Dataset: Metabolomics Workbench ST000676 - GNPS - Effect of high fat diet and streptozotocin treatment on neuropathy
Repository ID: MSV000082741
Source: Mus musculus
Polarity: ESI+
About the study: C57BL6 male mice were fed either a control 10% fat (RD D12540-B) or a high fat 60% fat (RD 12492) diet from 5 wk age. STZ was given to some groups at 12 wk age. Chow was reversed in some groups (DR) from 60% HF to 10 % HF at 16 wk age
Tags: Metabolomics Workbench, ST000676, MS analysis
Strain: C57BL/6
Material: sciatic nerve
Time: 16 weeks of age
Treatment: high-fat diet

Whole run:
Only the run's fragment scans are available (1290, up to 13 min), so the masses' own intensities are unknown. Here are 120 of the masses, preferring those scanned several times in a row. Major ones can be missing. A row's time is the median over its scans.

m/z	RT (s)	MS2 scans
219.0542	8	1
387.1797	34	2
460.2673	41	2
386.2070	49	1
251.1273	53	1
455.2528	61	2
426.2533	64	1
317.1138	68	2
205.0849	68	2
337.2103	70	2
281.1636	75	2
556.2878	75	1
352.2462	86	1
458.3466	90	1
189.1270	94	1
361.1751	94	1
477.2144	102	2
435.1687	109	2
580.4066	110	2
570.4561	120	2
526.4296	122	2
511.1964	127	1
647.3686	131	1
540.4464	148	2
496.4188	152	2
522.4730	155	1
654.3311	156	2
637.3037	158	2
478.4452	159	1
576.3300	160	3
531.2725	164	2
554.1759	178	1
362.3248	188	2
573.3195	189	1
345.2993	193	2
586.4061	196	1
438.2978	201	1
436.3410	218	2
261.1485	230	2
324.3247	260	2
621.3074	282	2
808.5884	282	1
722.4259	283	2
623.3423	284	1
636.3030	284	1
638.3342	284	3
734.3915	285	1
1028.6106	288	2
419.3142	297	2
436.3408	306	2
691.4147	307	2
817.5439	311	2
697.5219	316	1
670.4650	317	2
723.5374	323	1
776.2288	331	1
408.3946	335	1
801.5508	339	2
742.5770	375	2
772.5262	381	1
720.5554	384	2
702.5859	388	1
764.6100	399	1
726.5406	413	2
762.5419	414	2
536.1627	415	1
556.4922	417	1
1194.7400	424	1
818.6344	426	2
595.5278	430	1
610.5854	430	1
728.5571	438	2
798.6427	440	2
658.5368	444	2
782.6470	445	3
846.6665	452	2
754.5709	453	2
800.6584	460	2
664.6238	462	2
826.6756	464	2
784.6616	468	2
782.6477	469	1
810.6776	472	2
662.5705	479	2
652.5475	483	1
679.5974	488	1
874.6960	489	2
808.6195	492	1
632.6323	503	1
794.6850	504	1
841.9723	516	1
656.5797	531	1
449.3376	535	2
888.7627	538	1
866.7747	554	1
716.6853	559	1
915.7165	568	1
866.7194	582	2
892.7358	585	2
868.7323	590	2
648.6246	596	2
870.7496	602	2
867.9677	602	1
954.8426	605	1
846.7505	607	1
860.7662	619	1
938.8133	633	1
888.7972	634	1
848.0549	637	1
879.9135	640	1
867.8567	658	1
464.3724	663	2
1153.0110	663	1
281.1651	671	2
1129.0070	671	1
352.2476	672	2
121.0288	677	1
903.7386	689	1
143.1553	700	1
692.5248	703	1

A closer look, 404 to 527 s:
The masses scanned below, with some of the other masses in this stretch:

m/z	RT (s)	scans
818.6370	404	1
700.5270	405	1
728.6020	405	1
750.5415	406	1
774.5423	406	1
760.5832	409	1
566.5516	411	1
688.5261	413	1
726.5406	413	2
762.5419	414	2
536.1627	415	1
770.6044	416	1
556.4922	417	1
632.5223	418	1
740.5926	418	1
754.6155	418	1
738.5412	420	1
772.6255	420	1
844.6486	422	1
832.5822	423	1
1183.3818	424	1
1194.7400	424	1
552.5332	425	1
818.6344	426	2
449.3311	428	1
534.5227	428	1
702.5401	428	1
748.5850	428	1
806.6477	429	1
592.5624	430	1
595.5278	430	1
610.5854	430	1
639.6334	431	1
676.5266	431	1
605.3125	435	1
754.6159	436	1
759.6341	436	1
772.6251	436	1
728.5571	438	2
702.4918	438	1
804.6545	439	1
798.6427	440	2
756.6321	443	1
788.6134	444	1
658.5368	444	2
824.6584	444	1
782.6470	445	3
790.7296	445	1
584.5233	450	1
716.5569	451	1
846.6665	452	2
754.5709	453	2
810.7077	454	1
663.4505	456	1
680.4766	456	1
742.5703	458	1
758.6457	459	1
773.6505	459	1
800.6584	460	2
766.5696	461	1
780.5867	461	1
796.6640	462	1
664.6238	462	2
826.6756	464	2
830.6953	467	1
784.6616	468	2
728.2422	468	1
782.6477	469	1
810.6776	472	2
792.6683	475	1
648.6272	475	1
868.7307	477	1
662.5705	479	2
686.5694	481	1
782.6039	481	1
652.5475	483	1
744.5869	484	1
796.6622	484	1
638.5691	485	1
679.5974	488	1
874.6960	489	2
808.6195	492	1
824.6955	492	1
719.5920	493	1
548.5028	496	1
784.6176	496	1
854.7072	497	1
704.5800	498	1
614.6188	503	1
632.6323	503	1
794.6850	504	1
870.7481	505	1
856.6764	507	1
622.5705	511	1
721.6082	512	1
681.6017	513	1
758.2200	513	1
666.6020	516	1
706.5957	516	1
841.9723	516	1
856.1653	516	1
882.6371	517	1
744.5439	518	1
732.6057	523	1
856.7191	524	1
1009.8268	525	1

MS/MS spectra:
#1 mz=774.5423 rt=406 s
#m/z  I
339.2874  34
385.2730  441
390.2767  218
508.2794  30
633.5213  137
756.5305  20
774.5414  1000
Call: Likely formula C45H76NO7P ([M+H]+, ion C45H77NO7P+). Class: Glycerophospholipids.
Peaks:
  774.5414: C45H77NO7P+ precursor
  756.5305: C45H75NO6P+ loss of H2O
  508.2794: C27H43NO6P+
  339.2874: C21H39O3+

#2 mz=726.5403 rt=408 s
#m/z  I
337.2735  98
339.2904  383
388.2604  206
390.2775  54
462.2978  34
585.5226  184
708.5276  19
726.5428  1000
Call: Likely formula C41H76NO7P ([M+H]+, ion C41H77NO7P+). Class: Glycerophospholipids.
Peaks:
  726.5428: C41H77NO7P+ precursor
  708.5276: C41H75NO6P+ loss of H2O
  585.5226: C39H69O3+
  462.2978: C23H45NO6P+
  388.2604: C20H39NO4P+
  339.2904: C21H39O3+
  337.2735: C21H37O3+

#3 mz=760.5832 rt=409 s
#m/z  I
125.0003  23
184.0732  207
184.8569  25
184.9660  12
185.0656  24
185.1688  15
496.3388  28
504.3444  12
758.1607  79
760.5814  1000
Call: [M+H]+ of PC 34:1, C42H82NO8P (rule-based lipid annotation).
Peaks:
  760.5814: C42H83NO8P+ precursor
  504.3444: C26H51NO6P+
  496.3388: C24H51NO7P+
  184.0732: C5H15NO4P+
  125.0003: C2H6O4P+

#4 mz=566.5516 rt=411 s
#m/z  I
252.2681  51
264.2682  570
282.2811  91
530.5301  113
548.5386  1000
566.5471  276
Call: ceramide; Cer 18:1;O2/18:0; C36H71NO3; [M+H]+.
Peaks:
  566.5471: C36H72NO3+ precursor
  548.5386: C36H70NO2+ loss of H2O
  530.5301: C36H68NO+ loss of 2 H2O
  264.2682: C18H34N+
  252.2681: C17H34N+

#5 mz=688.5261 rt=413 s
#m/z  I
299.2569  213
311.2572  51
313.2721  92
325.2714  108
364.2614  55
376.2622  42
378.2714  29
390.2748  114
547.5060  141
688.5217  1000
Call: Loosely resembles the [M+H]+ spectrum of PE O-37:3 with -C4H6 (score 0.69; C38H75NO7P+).

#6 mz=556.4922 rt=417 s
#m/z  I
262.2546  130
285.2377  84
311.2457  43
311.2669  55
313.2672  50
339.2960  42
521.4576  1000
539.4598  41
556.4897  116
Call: Losses from the precursor: H2O + NH3 to 521.4576. Tentative formulas, best first: C33H66NO5+, score 0.52. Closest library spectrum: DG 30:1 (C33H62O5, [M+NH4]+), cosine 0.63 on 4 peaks; too weak to name it.

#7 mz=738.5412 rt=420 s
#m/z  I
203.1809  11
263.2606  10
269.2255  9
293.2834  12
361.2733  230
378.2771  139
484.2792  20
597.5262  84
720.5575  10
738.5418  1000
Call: Likely formula C42H76NO7P ([M+H]+, ion C42H77NO7P+). Class: Glycerophospholipids.
Peaks:
  738.5418: C42H77NO7P+ precursor
  597.5262: C40H69O3+
  484.2792: C25H43NO6P+
  361.2733: C23H37O3+
  293.2834: C20H37O+
  269.2255: C20H29+

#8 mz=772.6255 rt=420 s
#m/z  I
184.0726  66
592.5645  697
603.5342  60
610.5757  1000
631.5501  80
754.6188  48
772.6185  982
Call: Losses from the precursor: C6H10O5 to 610.5757, C6H12O6 to 592.5645.

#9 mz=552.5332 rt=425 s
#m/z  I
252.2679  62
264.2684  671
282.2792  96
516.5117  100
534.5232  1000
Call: ceramide; Cer 18:1;O2/17:0; C35H69NO3; [M+H]+.
Peaks:
  534.5232: C35H68NO2+ loss of H2O
  516.5117: C35H66NO+ loss of 2 H2O
  282.2792: C18H36NO+
  264.2684: C18H34N+
  252.2679: C17H34N+

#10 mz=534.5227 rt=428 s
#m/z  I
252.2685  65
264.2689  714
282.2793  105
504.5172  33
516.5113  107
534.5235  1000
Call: Appears at about the same time as scan 9, and the two masses fit one molecule, C35H69NO3, as [M+H]+ there and [M+H-H2O]+ here. The ion is then C35H68NO2+.
Peaks:
  534.5235: C35H68NO2+ precursor
  516.5113: C35H66NO+ loss of H2O
  282.2793: C18H36NO+
  264.2689: C18H34N+
  252.2685: C17H34N+

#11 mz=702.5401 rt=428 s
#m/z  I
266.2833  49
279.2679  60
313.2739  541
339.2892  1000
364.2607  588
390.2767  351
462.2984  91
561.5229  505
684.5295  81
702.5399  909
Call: Likely formula C39H76NO7P ([M+H]+, ion C39H77NO7P+). Class: Glycerophospholipids.
Peaks:
  702.5399: C39H77NO7P+ precursor
  684.5295: C39H75NO6P+ loss of H2O
  561.5229: C37H69O3+
  462.2984: C23H45NO6P+
  390.2767: C20H41NO4P+
  364.2607: C18H39NO4P+
  339.2892: C21H39O3+
  313.2739: C19H37O3+
  279.2679: C19H35O+
  266.2833: C18H36N+

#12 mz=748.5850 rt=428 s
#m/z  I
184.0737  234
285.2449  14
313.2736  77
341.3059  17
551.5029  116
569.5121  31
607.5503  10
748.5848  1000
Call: Lipid: PC 33:0 (C41H82NO8P, [M+H]+).
Peaks:
  748.5848: C41H83NO8P+ precursor
  569.5121: C35H69O5+
  551.5029: C35H67O4+
  341.3059: C21H41O3+
  313.2736: C19H37O3+
  184.0737: C5H15NO4P+

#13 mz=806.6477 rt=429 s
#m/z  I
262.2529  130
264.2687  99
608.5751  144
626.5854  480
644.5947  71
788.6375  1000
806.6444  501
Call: Likely formula C48H87NO8 ([M+H]+, ion C48H88NO8+). Class: Sphingolipids.
Peaks:
  806.6444: C48H88NO8+ precursor
  788.6375: C48H86NO7+ loss of H2O
  626.5854: C42H76NO2+
  608.5751: C42H74NO+
  264.2687: C18H34N+
  262.2529: C18H32N+

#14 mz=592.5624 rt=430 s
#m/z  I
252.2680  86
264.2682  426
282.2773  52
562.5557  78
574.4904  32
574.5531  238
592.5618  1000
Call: Lipid: Cer 18:1;O2/20:1 (C38H73NO3, [M+H]+). Double-bond positions are not determined.
Peaks:
  592.5618: C38H74NO3+ precursor
  574.5531: C38H72NO2+ loss of H2O
  562.5557: C37H72NO2+ loss of CH2O
  282.2773: C18H36NO+
  264.2682: C18H34N+
  252.2680: C17H34N+

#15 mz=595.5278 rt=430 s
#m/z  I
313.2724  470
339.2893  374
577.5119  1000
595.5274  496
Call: Composition C37H71O5+; not identified further. A better scan would help confirm this.

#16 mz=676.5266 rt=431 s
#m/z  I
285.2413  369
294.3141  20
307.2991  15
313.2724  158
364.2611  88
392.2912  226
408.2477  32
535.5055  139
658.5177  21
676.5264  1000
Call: Likely formula C37H74NO7P ([M+H]+, ion C37H75NO7P+). Class: Glycerophospholipids.
Peaks:
  676.5264: C37H75NO7P+ precursor
  658.5177: C37H73NO6P+ loss of H2O
  535.5055: C35H67O3+
  392.2912: C20H43NO4P+
  313.2724: C19H37O3+
  307.2991: C21H39O+
  294.3141: C20H40N+
  285.2413: C17H33O3+

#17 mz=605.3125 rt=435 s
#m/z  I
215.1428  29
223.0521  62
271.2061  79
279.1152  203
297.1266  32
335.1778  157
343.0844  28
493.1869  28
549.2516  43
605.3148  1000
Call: Tentative: Bis (2,4-di-tert-butylphenyl) pentaerythritol diphosphite (C33H50O6P2, [M+H]+), CC(C)(C)c1ccc(OP2OCC3(CO2)COP(Oc2ccc(C(C)(C)C)cc2C(C)(C)C)OC3)c(C(C)(C)C)c1, or a close isomer.
Peaks:
  605.3148: C33H51O6P2+ precursor
  335.1778: C19H28O3P+
  271.2061: C19H27O+
  223.0521: C11H12O3P+
  215.1428: C15H19O+

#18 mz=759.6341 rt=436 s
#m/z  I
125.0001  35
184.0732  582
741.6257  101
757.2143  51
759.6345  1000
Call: [M+H]+ of SM 38:1;O2, C43H87N2O6P (rule-based lipid annotation).
Peaks:
  759.6345: C43H88N2O6P+ precursor
  741.6257: C43H86N2O5P+ loss of H2O
  184.0732: C5H15NO4P+
  125.0001: C2H6O4P+

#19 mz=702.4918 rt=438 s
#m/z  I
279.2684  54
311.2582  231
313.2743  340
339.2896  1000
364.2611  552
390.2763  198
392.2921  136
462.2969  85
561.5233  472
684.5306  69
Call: Tentative formulas, best first: C41H68NO8+, score 0.28.

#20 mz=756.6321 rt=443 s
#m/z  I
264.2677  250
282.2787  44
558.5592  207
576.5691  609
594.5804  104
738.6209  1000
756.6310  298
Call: Likely formula C44H85NO8 ([M+H]+, ion C44H86NO8+). Class: Sphingolipids.
Peaks:
  756.6310: C44H86NO8+ precursor
  738.6209: C44H84NO7+ loss of H2O
  594.5804: C38H76NO3+
  576.5691: C38H74NO2+
  558.5592: C38H72NO+
  282.2787: C18H36NO+
  264.2677: C18H34N+

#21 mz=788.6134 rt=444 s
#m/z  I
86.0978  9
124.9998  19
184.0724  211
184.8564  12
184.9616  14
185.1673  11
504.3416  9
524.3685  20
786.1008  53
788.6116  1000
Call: Level 3: PC 36:1 | C44H86NO8P | [M+H]+.
Peaks:
  788.6116: C44H87NO8P+ precursor
  524.3685: C26H55NO7P+
  504.3416: C26H51NO6P+
  184.0724: C5H15NO4P+
  124.9998: C2H6O4P+

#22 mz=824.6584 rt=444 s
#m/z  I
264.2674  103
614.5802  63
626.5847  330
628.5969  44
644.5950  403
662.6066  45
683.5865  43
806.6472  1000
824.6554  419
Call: Likely formula C48H89NO9 ([M+H]+, ion C48H90NO9+). Class: Sphingolipids.
Peaks:
  824.6554: C48H90NO9+ precursor
  806.6472: C48H88NO8+ loss of H2O
  662.6066: C42H80NO4+
  644.5950: C42H78NO3+
  626.5847: C42H76NO2+
  264.2674: C18H34N+

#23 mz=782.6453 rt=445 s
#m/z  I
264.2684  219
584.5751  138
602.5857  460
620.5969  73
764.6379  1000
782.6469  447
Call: Likely formula C46H87NO8 ([M+H]+, ion C46H88NO8+). Class: Sphingolipids.
Peaks:
  782.6469: C46H88NO8+ precursor
  764.6379: C46H86NO7+ loss of H2O
  620.5969: C40H78NO3+
  602.5857: C40H76NO2+
  584.5751: C40H74NO+
  264.2684: C18H34N+

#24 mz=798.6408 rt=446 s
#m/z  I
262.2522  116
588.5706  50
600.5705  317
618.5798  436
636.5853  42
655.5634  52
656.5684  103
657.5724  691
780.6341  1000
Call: Likely formula C46H87NO9 ([M+H]+, ion C46H88NO9+). Class: Sphingolipids.
Peaks:
  780.6341: C46H86NO8+ loss of H2O
  655.5634: C43H75O4+
  618.5798: C40H76NO3+
  600.5705: C40H74NO2+
  588.5706: C39H74NO2+
  262.2522: C18H32N+

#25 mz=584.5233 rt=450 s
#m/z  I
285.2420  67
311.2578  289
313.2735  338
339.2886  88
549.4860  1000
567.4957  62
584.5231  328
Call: diacylglycerol; DG 16:0_16:1; C35H66O5; [M+NH4]+.
Peaks:
  584.5231: C35H70NO5+ precursor
  567.4957: C35H67O5+ loss of NH3
  549.4860: C35H65O4+ loss of H2O + NH3
  339.2886: C21H39O3+
  313.2735: C19H37O3+
  311.2578: C19H35O3+
  285.2420: C17H33O3+

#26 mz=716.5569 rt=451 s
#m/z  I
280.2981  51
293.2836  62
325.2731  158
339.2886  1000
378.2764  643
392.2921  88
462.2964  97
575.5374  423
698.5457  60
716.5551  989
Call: Likely formula C40H78NO7P ([M+H]+, ion C40H79NO7P+). Class: Glycerophospholipids.
Peaks:
  716.5551: C40H79NO7P+ precursor
  698.5457: C40H77NO6P+ loss of H2O
  575.5374: C38H71O3+
  462.2964: C23H45NO6P+
  378.2764: C19H41NO4P+
  339.2886: C21H39O3+
  325.2731: C20H37O3+
  293.2836: C20H37O+
  280.2981: C19H38N+

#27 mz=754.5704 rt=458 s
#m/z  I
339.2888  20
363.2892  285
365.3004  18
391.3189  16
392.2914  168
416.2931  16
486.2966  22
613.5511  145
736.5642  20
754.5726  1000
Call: Tentatively the lipid PE O-38:4 (C43H80NO7P, [M+H]+).
Peaks:
  754.5726: C43H81NO7P+ precursor
  736.5642: C43H79NO6P+ loss of H2O
  613.5511: C41H73O3+
  486.2966: C25H45NO6P+
  416.2931: C22H43NO4P+
  392.2914: C20H43NO4P+
  391.3189: C25H43O3+
  363.2892: C23H39O3+
  339.2888: C21H39O3+

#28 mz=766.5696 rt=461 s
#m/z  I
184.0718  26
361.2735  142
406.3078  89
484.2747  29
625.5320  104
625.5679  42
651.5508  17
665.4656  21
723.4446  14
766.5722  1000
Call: Tentative composition C44H81NO7P+. A better scan would help confirm this.
Peaks:
  766.5722: C44H81NO7P+ precursor
  625.5679: C39H78O3P+
  625.5320: C38H74O4P+
  361.2735: C23H37O3+

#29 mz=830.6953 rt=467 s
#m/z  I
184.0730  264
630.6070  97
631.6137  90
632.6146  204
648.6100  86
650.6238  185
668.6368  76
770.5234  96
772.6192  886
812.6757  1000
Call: Likely the lipid HexCer 42:1;O3 (C48H93NO9, [M+H]+). What was isolated is the M+2 isotope of that ion.

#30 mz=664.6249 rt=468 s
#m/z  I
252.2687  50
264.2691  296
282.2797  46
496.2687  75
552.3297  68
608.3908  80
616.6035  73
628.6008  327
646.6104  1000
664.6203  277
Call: Tentatively the lipid Cer 42:2;O3 (C42H81NO4, [M+H]+).
Peaks:
  664.6203: C42H82NO4+ precursor
  646.6104: C42H80NO3+ loss of H2O
  628.6008: C42H78NO2+ loss of 2 H2O
  616.6035: C41H78NO2+ loss of CH4O2
  282.2797: C18H36NO+
  264.2691: C18H34N+
  252.2687: C17H34N+

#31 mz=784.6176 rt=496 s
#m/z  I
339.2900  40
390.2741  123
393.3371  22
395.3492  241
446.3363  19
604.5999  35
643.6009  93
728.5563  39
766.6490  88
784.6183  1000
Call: Composition C45H87NO7P+; not identified further. Class: Glycerophospholipids.
Peaks:
  784.6183: C45H87NO7P+ precursor
  728.5563: C41H79NO7P+ loss of C4H8
  643.6009: C43H79O3+
  604.5999: C40H78NO2+
  446.3363: C24H49NO4P+
  393.3371: C25H45O3+
  390.2741: C20H41NO4P+
  339.2900: C21H39O3+

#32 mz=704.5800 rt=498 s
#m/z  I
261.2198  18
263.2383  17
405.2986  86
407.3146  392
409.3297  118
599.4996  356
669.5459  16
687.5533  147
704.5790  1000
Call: Likely formula C43H74O6 ([M+NH4]+, ion C43H78NO6+). Class: Glycerolipids.
Peaks:
  704.5790: C43H78NO6+ precursor
  687.5533: C43H75O6+ loss of NH3
  669.5459: C43H73O5+ loss of H2O + NH3
  599.4996: C39H67O4+
  409.3297: C25H45O4+
  407.3146: C25H43O4+
  405.2986: C25H41O4+
  263.2383: C18H31O+
  261.2198: C18H29O+

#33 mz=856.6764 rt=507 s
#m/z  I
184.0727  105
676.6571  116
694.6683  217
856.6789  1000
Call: Likely formula C49H94NO8P ([M+H]+, ion C49H95NO8P+).
Peaks:
  856.6789: C49H95NO8P+ precursor
  694.6683: C44H88NO4+
  676.6571: C44H86NO3+
  184.0727: C5H15NO4P+

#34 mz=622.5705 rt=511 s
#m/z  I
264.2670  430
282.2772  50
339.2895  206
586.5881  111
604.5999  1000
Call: Tentative composition C39H76NO4+. A better scan would help confirm this. Much of the strong signal is not assigned to this ion.

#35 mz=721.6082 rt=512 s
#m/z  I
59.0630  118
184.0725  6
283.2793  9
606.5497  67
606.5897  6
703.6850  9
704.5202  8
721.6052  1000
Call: Tentative composition C43H81N2O6+. Another ion of the same compound would help confirm this.

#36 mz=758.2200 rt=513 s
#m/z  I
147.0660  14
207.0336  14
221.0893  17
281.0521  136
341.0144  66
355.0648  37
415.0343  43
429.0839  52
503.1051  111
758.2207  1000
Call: Reads as siloxane background ion.

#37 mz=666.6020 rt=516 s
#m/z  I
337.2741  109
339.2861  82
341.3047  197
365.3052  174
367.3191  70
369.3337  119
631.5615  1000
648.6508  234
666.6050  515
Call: Composition C41H80NO5+; not identified further. A better scan would help confirm this.

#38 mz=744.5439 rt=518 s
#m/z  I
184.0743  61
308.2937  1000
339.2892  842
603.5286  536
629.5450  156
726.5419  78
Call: Losses from the precursor: C2H8NO4P to 603.5286.

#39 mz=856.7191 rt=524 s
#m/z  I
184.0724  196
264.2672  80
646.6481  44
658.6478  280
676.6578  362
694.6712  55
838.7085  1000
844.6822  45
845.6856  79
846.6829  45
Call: Tentatively the lipid HexCer 44:1;O3 (C50H97NO9, [M+H]+).
Peaks:
  838.7085: C50H96NO8+ loss of H2O
  694.6712: C44H88NO4+
  676.6578: C44H86NO3+
  658.6478: C44H84NO2+
  646.6481: C43H84NO2+
  264.2672: C18H34N+

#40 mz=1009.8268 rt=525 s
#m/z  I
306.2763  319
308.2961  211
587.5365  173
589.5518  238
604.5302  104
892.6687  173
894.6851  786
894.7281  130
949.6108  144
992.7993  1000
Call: Tentatively the lipid PE 54:4 (C59H110NO8P, [M+NH4]+).
Peaks:
  992.7993: C59H111NO8P+ loss of NH3
  894.7281: C53H101NO7P+
  604.5302: C38H70NO4+
  308.2961: C20H38NO+

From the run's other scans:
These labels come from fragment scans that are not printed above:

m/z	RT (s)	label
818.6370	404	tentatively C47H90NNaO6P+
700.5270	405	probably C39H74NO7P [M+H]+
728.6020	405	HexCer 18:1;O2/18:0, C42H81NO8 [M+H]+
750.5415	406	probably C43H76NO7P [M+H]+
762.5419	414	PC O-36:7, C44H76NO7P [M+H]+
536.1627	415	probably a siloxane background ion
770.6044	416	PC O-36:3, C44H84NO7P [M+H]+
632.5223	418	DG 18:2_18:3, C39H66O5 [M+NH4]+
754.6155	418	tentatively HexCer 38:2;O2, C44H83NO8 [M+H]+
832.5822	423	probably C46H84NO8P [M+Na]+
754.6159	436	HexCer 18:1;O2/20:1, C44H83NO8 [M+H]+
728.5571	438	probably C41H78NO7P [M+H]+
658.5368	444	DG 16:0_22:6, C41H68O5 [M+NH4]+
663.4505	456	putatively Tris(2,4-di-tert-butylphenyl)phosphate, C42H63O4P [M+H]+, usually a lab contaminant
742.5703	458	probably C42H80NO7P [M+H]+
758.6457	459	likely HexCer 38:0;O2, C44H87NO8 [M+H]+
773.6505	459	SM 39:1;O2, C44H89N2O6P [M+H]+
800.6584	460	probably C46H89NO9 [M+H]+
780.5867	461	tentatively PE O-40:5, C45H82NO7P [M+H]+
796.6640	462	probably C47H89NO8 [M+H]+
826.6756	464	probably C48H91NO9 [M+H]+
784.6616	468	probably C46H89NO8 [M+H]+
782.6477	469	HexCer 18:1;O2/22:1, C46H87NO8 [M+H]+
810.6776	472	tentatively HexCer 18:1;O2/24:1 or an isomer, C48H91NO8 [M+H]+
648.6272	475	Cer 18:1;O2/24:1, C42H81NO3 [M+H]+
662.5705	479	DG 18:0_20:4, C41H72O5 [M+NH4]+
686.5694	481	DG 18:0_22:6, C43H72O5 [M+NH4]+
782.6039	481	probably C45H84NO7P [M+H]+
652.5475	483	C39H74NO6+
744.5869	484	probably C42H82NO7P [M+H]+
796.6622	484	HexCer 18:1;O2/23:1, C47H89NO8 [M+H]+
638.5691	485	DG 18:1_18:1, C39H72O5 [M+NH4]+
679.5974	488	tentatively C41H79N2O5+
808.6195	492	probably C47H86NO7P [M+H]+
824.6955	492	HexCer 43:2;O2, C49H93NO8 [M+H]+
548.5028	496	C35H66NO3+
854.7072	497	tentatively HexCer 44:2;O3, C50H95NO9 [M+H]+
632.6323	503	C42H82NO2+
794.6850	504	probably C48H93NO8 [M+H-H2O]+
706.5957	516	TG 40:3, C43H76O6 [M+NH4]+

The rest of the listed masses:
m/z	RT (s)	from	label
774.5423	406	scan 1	probably C45H76NO7P [M+H]+
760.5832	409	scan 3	PC 34:1, C42H82NO8P [M+H]+
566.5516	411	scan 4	Cer 18:1;O2/18:0, C36H71NO3 [M+H]+
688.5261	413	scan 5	unlabelled
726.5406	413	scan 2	probably C41H76NO7P [M+H]+
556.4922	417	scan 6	unlabelled
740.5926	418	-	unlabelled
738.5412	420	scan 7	probably C42H76NO7P [M+H]+
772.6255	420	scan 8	unlabelled
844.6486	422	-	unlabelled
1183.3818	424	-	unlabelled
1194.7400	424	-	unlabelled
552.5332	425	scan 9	Cer 18:1;O2/17:0, C35H69NO3 [M+H]+
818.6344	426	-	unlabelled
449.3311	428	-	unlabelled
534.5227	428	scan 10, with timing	probably [M+H-H2O]+ of the molecule that gives 552.5332 (Cer 18:1;O2/17:0)
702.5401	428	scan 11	probably C39H76NO7P [M+H]+
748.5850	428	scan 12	PC 33:0, C41H82NO8P [M+H]+
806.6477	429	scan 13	probably C48H87NO8 [M+H]+
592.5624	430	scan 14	Cer 18:1;O2/20:1, C38H73NO3 [M+H]+
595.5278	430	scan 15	probably C37H71O5+
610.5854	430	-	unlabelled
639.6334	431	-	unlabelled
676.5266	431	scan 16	probably C37H74NO7P [M+H]+
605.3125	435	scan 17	tentatively Bis (2,4-di-tert-butylphenyl) pentaerythritol diphosphite or an isomer, C33H50O6P2 [M+H]+, usually a lab contaminant
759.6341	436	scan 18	SM 38:1;O2, C43H87N2O6P [M+H]+
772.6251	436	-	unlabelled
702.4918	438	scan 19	unlabelled
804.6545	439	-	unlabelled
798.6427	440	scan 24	probably C46H87NO9 [M+H]+
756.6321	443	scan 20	probably C44H85NO8 [M+H]+
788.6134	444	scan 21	PC 36:1, C44H86NO8P [M+H]+
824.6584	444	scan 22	probably C48H89NO9 [M+H]+
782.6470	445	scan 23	probably C46H87NO8 [M+H]+
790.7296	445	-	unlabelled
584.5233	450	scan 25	DG 16:0_16:1, C35H66O5 [M+NH4]+
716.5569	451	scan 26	probably C40H78NO7P [M+H]+
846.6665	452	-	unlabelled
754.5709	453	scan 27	tentatively PE O-38:4, C43H80NO7P [M+H]+
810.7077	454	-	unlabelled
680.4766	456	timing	probably [M+NH4]+ of the molecule that gives 663.4505 (putatively Tris(2,4-di-tert-butylphenyl)phosphate), usually a lab contaminant
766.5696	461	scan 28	tentatively C44H81NO7P+
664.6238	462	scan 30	tentatively Cer 42:2;O3, C42H81NO4 [M+H]+
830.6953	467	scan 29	perhaps an isotope peak of C48H94NO9+
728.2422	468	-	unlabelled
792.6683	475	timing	probably [M+H-H2O]+ of the molecule that gives 810.6776 (tentatively HexCer 18:1;O2/24:1 or an isomer)
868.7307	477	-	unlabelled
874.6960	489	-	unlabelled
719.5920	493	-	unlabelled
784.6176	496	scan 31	C45H87NO7P+
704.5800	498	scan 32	probably C43H74O6 [M+NH4]+
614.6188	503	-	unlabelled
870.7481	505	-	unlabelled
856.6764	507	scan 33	probably C49H94NO8P [M+H]+
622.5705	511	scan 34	tentatively C39H76NO4+ (the spectrum may be mixed)
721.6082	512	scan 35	tentatively C43H81N2O6+
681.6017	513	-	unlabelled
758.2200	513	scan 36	probably a siloxane background ion
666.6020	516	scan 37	probably C41H80NO5+
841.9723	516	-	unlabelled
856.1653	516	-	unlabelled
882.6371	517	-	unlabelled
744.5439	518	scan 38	unlabelled
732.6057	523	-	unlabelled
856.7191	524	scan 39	tentatively HexCer 44:1;O3, C50H97NO9 [M+H]+
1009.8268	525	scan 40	tentatively PE 54:4, C59H110NO8P [M+NH4]+

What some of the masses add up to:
- At 425 s, 2 masses probably come from one molecule, Cer 18:1;O2/17:0 (C35H69NO3): 552.5332 [M+H]+ and 534.5227 [M+H-H2O]+.
- At 456 s, 2 masses probably come from one molecule, putatively Tris(2,4-di-tert-butylphenyl)phosphate (C42H63O4P), usually a lab contaminant: 663.4505 [M+H]+ and 680.4766 [M+NH4]+.
- At 472 s, 2 masses probably come from one molecule, tentatively HexCer 18:1;O2/24:1 or an isomer (C48H91NO8): 810.6776 [M+H]+ and 792.6683 [M+H-H2O]+.